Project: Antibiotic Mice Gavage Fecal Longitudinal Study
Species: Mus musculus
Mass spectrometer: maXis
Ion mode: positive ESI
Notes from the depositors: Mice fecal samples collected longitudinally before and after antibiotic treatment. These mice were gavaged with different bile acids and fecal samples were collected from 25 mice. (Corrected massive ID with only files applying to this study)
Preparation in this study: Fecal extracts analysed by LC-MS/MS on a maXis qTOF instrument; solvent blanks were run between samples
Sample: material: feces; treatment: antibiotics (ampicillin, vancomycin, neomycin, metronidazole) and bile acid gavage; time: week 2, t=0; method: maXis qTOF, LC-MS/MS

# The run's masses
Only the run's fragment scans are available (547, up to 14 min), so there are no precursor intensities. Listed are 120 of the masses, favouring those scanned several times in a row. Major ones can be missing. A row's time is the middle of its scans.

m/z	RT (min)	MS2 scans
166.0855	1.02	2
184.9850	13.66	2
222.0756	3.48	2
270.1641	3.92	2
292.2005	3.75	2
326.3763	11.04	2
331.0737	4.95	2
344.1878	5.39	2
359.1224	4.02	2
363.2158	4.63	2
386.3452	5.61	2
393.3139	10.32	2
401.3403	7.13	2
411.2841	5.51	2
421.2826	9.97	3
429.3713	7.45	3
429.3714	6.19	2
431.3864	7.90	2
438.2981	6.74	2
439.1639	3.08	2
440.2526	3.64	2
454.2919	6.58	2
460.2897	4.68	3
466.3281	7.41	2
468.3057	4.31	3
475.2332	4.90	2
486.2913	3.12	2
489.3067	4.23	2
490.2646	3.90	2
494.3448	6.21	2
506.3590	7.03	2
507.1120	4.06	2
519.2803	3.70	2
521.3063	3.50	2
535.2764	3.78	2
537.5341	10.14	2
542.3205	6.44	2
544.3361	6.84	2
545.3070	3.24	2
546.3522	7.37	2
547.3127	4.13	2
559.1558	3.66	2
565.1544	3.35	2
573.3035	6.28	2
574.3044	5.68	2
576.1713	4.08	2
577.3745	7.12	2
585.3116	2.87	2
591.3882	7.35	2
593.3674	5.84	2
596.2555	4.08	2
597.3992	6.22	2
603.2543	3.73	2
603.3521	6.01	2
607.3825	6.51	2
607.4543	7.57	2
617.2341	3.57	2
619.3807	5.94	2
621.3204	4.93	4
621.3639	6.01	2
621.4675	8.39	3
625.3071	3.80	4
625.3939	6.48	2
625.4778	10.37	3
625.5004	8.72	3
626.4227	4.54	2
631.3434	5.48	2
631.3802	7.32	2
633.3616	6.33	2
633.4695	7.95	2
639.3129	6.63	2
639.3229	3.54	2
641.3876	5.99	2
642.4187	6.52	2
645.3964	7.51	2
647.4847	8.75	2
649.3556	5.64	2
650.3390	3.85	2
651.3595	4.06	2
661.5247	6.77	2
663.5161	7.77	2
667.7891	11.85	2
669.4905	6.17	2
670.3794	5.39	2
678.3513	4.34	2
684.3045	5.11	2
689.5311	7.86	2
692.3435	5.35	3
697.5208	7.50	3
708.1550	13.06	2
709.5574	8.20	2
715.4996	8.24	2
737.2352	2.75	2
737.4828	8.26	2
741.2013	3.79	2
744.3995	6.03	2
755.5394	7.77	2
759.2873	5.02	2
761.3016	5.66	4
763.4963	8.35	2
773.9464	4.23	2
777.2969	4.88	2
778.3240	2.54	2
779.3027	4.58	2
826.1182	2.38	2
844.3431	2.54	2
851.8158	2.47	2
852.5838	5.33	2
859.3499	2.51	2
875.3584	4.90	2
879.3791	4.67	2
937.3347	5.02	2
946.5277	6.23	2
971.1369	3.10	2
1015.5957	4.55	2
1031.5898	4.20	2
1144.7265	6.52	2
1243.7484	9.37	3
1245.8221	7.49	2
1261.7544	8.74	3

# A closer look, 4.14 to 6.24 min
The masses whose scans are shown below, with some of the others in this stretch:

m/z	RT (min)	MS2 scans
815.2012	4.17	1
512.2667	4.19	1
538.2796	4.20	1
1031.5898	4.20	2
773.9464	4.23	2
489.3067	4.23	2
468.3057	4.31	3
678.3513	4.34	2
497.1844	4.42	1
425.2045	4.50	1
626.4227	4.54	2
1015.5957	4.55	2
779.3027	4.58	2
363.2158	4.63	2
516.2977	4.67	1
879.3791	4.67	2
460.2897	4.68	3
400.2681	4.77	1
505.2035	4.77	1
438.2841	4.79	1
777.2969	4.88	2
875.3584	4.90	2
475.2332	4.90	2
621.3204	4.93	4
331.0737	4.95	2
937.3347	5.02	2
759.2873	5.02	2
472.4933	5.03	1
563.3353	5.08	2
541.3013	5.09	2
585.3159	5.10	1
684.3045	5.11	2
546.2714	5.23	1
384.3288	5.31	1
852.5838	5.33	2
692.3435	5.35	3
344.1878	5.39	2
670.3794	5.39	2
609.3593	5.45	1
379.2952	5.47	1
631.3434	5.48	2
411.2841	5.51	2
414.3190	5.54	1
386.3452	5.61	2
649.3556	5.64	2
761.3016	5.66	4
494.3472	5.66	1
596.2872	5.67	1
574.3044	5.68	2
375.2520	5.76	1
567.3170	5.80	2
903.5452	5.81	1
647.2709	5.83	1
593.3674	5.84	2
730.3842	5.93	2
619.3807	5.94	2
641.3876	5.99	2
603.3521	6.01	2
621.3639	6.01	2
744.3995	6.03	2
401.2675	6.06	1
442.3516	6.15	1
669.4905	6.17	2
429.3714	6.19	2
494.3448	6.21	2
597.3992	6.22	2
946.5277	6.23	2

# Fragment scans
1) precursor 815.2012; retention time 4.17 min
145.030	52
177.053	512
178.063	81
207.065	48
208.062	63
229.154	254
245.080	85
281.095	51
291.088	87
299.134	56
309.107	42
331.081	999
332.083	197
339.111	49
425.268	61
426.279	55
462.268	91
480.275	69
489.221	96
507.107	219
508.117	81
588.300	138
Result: C38H39O20+; most likely C38H38O20 as [M+H]+. No structure assigned.
Annotated peaks: 331.081 C17H15O7+ | 281.095 C21H13O+ | 245.080 C14H13O4+ | 207.065 C11H11O4+ | 177.053 C10H9O3+
Chance of each structure for C38H38O20 [M+H]+: COc1cc(-c2cc(=O)c3c(O)cc(OC4OC(C(=O)O)C(O)C(O)C4OC4OC(COC(=O)C=Cc5ccc(O)cc5)C(O)C(O)C4O)cc3o2)cc(OC)c1O: 0.16 | not listed: 0.84

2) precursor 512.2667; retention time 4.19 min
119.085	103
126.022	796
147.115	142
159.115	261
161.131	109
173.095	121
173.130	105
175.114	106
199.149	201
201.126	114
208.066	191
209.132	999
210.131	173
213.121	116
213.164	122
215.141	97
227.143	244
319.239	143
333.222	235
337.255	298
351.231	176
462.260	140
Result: Ion formula C26H42NO7S+; adduct and structure open. Likely class: Steroids and steroid derivatives.
Annotated peaks: 351.231 C24H31O2+ | 337.255 C21H37OS+ | 333.222 C21H33OS+ | 215.141 C15H19O+ | 210.131 C12H20NS+ | 209.132 C16H17+ | 201.126 C14H17O+ | 175.114 C9H19OS+ | 173.095 C12H13O+ | 161.131 C12H17+ | 147.115 C11H15+ | 126.022 C2H8NO3S+ | 119.085 C9H11+

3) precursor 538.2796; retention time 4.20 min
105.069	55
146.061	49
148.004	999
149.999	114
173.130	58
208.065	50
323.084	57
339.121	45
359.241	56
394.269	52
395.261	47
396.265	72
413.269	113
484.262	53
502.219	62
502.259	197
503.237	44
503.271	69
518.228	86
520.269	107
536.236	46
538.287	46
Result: Ion formula C26H45NNaO7S+; adduct and structure open. Likely class: Steroids and steroid derivatives.
Annotated peaks: 520.269 C26H43NNaO6S+ loss of H2O | 395.261 C23H39O3S+ | 339.121 C15H24NaO5S+ | 149.999 C5H5NNaOS+ | 148.004 C2H7NNaO3S+ | 105.069 C8H9+

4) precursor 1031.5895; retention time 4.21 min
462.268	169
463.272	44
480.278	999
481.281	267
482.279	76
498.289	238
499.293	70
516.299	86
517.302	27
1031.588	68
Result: Ion formula C52H91N2O14S2+; adduct and structure open. Likely class: Steroids and steroid derivatives.

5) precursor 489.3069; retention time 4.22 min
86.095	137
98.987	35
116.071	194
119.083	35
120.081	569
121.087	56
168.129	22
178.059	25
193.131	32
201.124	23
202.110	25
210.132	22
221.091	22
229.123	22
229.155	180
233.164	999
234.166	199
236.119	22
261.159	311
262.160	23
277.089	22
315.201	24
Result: Ion formula C26H41N4O5+; adduct and structure open. Likely class: Polypeptides.
Annotated peaks: 261.159 C15H21N2O2+ | 233.164 C14H21N2O+ | 229.155 C14H19N3+• | 120.081 C8H10N+ | 86.095 C5H12N+

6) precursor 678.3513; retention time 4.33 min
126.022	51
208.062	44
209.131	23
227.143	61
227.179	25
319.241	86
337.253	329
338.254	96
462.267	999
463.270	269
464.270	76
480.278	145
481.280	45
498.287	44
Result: C32H56NO12S+; most likely C32H55NO12S as [M+H]+. No structure assigned.
Annotated peaks: 498.287 C26H44NO6S+ | 462.267 C22H40NO9+ | 319.241 C24H31+ | 227.143 C16H19O+ | 208.062 C7H14NO4S+ | 126.022 C2H8NO3S+
Chance of each structure for C32H55NO12S [M+H]+: CC(CCC(=O)NCCS(=O)(=O)O)C1CCC2C3C(O)CC4CC(OC5OC(CO)C(O)C(O)C5O)CCC4(C)C3CC(O)C12C: 0.43 | not listed: 0.57

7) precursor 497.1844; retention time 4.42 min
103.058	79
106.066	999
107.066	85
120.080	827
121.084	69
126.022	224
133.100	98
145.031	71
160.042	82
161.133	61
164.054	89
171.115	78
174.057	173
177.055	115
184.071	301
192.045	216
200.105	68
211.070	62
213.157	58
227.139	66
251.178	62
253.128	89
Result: Small ions: 171.115 C13H15+, 120.080 C8H10N+.

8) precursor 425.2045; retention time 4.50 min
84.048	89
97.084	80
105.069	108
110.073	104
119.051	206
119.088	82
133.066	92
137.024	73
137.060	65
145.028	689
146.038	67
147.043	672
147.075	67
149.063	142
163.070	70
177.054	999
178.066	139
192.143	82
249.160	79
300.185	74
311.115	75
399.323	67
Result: Best ion formula, uncertain: C24H29N2O5+.
Annotated peaks: 311.115 C21H15N2O+ | 177.054 C10H9O3+ | 163.070 C5H11N2O4+ | 147.075 C5H11N2O3+ | 147.043 C9H7O2+ | 145.028 C9H5O2+ | 137.060 C8H9O2+ | 105.069 C8H9+

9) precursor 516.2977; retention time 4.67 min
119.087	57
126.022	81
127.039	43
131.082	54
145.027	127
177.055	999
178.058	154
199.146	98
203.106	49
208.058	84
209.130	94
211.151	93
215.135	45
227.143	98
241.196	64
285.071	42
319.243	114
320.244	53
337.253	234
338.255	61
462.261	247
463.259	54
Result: Ion formula C26H46NO7S+; adduct and structure open. Likely class: Steroids and steroid derivatives.
Annotated peaks: 319.243 C21H35S+ | 241.196 C15H29S+ | 227.143 C16H19O+ | 211.151 C13H23S+ | 203.106 C13H15O2+ | 177.055 C10H9O3+ | 127.039 C6H7O3+ | 126.022 C2H8NO3S+

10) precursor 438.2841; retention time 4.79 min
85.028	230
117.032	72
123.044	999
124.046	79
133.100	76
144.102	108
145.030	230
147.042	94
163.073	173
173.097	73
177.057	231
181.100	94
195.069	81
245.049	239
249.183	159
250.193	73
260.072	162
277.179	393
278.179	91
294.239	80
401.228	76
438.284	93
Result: Best ion formula, uncertain: C24H40NO6+.
Annotated peaks: 438.284 C24H40NO6+ (precursor) | 277.179 C17H25O3+ | 249.183 C16H25O2+ | 181.100 C14H13+ | 177.057 C13H7N+• | 133.100 C10H13+ | 123.044 C7H7O2+ | 85.028 C4H5O2+

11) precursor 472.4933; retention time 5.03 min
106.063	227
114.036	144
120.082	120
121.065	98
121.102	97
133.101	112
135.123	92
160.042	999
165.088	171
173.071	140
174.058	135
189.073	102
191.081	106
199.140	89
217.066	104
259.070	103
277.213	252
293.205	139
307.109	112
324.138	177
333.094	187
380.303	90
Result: Small ions: 133.101 C10H13+.

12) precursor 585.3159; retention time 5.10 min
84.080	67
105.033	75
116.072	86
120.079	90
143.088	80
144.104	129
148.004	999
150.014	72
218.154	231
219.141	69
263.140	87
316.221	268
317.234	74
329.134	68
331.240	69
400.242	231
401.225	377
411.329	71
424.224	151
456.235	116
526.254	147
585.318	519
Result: Best ion formula, uncertain: C27H50N2NaO8S+. Another ion of the same compound would help confirm this.
Annotated peaks: 585.318 C27H50N2NaO8S+ (precursor) | 526.254 C25H43NaO8S+• | 411.329 C25H47O2S+ | 329.134 C14H21N2O7+ | 316.221 C21H32S+• | 219.141 C11H23O2S+ | 218.154 C14H20NO+ | 148.004 C2H7NNaO3S+ | 143.088 C8H15S+ | 105.033 C7H5O+ | 84.080 C5H10N+

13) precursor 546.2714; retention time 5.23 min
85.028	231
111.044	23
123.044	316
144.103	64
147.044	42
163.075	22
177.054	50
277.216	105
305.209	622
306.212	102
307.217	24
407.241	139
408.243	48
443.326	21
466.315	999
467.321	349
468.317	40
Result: C26H44NO9S+; most likely C26H43NO9S as [M+H]+. No structure assigned.
Annotated peaks: 466.315 C26H44NO6+ loss of SO3 | 407.241 C23H35O6+ | 305.209 C19H29O3+ | 277.216 C18H29O2+ | 177.054 C10H9O3+ | 147.044 C9H7O2+ | 123.044 C7H7O2+ | 85.028 C4H5O2+
Chance of each structure for C26H43NO9S [M+H]+: C[N+](C)(C)CC(CC(=O)[O-])OC(=O)CCCCCCCCCCCCc1cc(O)cc(OS(=O)(=O)O)c1 (in silico): 0.22 | not listed: 0.78

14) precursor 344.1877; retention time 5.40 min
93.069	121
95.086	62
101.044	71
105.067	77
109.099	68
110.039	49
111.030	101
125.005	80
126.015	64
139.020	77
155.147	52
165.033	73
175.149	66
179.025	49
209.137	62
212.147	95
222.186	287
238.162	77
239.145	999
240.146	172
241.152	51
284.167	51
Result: Small ions: 95.086 C7H11+, 93.069 C7H9+. Formula candidates: C17H30NO4S+, score 0.15.

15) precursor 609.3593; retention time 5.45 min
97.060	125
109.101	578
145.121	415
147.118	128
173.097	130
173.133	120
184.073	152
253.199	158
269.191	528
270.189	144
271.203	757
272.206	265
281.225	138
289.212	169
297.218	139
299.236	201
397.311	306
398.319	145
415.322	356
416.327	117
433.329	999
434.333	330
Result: C33H53O10+; most likely C33H52O10 as [M+H]+. No structure assigned. Likely class: Steroids and steroid derivatives.
Annotated peaks: 433.329 C27H45O4+ | 397.311 C27H41O2+ | 299.236 C21H31O+ | 297.218 C21H29O+ | 281.225 C21H29+ | 271.203 C19H27O+ | 145.121 C8H17O2+ | 109.101 C8H13+

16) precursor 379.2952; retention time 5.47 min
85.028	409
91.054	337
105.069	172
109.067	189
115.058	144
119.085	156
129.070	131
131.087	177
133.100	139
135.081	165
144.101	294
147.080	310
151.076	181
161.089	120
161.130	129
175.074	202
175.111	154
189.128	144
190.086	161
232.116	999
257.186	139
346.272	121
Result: Best ion formula, uncertain: C22H39N2O3+. Another ion of the same compound would help confirm this.

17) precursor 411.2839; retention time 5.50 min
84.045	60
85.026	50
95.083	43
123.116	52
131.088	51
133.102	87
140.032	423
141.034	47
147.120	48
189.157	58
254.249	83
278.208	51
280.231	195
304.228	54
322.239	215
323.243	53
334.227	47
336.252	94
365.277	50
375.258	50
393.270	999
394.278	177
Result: Ion formula C22H39N2O5+; adduct and structure open. This scan alone may not settle the call.

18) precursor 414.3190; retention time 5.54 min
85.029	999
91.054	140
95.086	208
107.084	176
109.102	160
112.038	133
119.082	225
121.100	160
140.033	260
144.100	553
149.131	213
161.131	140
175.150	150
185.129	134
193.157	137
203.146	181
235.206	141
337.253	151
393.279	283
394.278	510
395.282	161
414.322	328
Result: Level 3: CAR 16:1;O | C23H43NO5 | [M+H]+.
Annotated peaks: 414.322 C23H44NO5+ (precursor) | 235.206 C16H27O+ | 193.157 C13H21O+ | 161.131 C12H17+ | 144.100 C7H14NO2+ | 140.033 C6H6NO3+ | 121.100 C9H13+ | 112.038 C5H6NO2+ | 107.084 C8H11+ | 91.054 C7H7+ | 85.029 C4H5O2+

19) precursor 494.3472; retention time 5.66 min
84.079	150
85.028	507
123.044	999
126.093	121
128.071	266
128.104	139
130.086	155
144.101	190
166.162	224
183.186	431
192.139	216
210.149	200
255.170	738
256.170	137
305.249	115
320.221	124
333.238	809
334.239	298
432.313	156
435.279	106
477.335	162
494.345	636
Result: [M+H]+ of CAR 21:4;O2, C28H47NO6 (rule-based lipid annotation).
Annotated peaks: 494.345 C28H48NO6+ (precursor) | 320.221 C19H30NO3+ | 256.170 C17H22NO+ | 144.101 C7H14NO2+ | 130.086 C6H12NO2+ | 128.071 C6H10NO2+ | 123.044 C7H7O2+ | 85.028 C4H5O2+

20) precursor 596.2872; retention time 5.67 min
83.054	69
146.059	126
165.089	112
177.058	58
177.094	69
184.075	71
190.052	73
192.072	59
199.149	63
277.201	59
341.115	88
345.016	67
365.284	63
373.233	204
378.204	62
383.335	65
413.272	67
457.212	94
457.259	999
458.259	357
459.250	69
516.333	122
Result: C28H47NNaO9S+; most likely C28H47NO9S as [M+Na]+. No structure assigned. Another ion of the same compound would help confirm this.
Annotated peaks: 459.250 C25H40NaO4S+ | 378.204 C19H33NNaO3S+ | 373.233 C21H34NaO4+ | 190.052 C7H12NO3S+ | 177.094 C8H17O2S+ | 165.089 C8H14NaO2+ | 146.059 C9H8NO+

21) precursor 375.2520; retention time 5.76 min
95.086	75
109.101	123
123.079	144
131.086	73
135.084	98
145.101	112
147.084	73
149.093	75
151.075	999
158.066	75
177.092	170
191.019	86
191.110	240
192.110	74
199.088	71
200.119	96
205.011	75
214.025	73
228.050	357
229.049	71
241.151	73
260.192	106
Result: Ion formula C23H35O4+; adduct and structure open.
Annotated peaks: 151.075 C9H11O2+ | 145.101 C11H13+ | 123.079 C8H11O+ | 109.101 C8H13+ | 95.086 C7H11+

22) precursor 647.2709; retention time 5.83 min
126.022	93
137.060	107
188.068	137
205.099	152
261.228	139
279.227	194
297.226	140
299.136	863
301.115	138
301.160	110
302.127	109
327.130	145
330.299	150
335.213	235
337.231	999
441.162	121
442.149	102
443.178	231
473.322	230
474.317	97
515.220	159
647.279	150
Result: Small ions: 137.060 C8H9O2+.

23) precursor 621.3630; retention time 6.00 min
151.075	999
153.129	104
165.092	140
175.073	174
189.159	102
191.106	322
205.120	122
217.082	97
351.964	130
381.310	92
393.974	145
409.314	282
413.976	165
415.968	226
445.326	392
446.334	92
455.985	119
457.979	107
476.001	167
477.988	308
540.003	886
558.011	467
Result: Ion formula C34H53O10+; adduct and structure open. This scan alone may not settle the call. Much of the strong signal is not assigned to this ion.

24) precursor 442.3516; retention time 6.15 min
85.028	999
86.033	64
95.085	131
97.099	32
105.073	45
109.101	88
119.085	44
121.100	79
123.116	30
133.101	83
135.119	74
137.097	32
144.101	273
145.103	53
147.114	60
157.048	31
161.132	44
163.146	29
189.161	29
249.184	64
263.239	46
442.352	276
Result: Fragments are those of a acylcarnitine. Mass fits CAR 18:1;O, C25H47NO5, as [M+H]+.
Annotated peaks: 442.352 C25H48NO5+ (precursor) | 161.132 C12H17+ | 144.101 C7H14NO2+ | 133.101 C10H13+ | 121.100 C9H13+ | 119.085 C9H11+ | 109.101 C8H13+ | 95.085 C7H11+ | 85.028 C4H5O2+

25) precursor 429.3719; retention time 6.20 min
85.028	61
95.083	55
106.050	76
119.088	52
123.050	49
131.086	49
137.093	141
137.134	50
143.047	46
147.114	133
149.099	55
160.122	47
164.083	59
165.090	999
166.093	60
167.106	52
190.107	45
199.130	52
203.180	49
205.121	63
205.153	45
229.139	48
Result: Ion formula C29H49O2+; adduct and structure open.
Annotated peaks: 205.121 C13H17O2+ | 167.106 C10H15O2+ | 165.090 C10H13O2+ | 85.028 C4H5O2+

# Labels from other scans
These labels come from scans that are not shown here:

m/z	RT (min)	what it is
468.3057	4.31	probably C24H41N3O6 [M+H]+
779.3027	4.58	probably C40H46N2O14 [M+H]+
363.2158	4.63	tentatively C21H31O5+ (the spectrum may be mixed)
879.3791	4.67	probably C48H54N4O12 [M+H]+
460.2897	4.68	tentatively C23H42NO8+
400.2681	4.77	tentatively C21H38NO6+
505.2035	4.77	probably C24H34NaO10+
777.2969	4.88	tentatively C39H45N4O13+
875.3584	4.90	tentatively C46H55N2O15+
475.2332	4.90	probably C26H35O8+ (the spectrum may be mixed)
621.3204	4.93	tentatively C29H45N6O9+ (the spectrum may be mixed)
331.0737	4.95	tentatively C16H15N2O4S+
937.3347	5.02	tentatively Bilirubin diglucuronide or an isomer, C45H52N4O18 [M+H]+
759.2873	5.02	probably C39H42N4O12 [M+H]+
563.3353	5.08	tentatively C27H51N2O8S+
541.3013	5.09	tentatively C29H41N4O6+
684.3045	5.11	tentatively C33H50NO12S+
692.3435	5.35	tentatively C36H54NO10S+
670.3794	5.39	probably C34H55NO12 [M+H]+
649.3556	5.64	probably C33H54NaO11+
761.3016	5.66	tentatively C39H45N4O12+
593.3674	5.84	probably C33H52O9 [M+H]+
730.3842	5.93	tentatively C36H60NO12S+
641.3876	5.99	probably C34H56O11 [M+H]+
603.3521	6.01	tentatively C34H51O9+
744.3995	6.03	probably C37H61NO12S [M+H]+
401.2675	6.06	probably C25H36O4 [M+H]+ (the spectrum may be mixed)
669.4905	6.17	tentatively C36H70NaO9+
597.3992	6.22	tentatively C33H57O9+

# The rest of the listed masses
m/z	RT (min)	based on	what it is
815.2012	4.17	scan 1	probably C38H38O20 [M+H]+
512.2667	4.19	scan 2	C26H42NO7S+
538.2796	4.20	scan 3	C26H45NNaO7S+
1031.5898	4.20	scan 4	C52H91N2O14S2+
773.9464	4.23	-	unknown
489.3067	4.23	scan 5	C26H41N4O5+
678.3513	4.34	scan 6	probably C32H55NO12S [M+H]+
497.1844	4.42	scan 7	unknown
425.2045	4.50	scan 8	tentatively C24H29N2O5+
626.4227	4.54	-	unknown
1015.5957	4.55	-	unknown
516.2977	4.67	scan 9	C26H46NO7S+
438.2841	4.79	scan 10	tentatively C24H40NO6+
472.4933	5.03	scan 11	unknown
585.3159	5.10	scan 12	tentatively C27H50N2NaO8S+
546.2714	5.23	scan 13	probably C26H43NO9S [M+H]+
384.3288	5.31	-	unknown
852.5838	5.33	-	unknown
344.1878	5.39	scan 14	unknown
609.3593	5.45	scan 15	probably C33H52O10 [M+H]+
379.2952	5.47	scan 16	tentatively C22H39N2O3+
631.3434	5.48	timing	probably [M+Na]+ of the molecule that gives 609.3593 (C33H52O10)
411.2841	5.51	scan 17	probably C22H39N2O5+
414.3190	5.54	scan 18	CAR 16:1;O, C23H43NO5 [M+H]+
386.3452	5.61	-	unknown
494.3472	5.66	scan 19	CAR 21:4;O2, C28H47NO6 [M+H]+
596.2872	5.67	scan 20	probably C28H47NO9S [M+Na]+
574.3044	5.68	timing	probably [M+H]+ of the molecule that gives 596.2872 (C28H47NO9S)
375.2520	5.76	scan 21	C23H35O4+
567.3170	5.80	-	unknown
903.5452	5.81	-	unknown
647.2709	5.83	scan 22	unknown
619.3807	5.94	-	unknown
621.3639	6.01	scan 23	probably C34H53O10+ (the spectrum may be mixed)
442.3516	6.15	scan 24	CAR 18:1;O, C25H47NO5 [M+H]+
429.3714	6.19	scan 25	C29H49O2+
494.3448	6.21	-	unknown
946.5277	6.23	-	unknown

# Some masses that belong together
- At 5.45 min, 2 masses probably come from one molecule, C33H52O10: 609.3593 [M+H]+ and 631.3434 [M+Na]+.
- At 5.67 min, 2 masses probably come from one molecule, C28H47NO9S: 596.2872 [M+Na]+ and 574.3044 [M+H]+.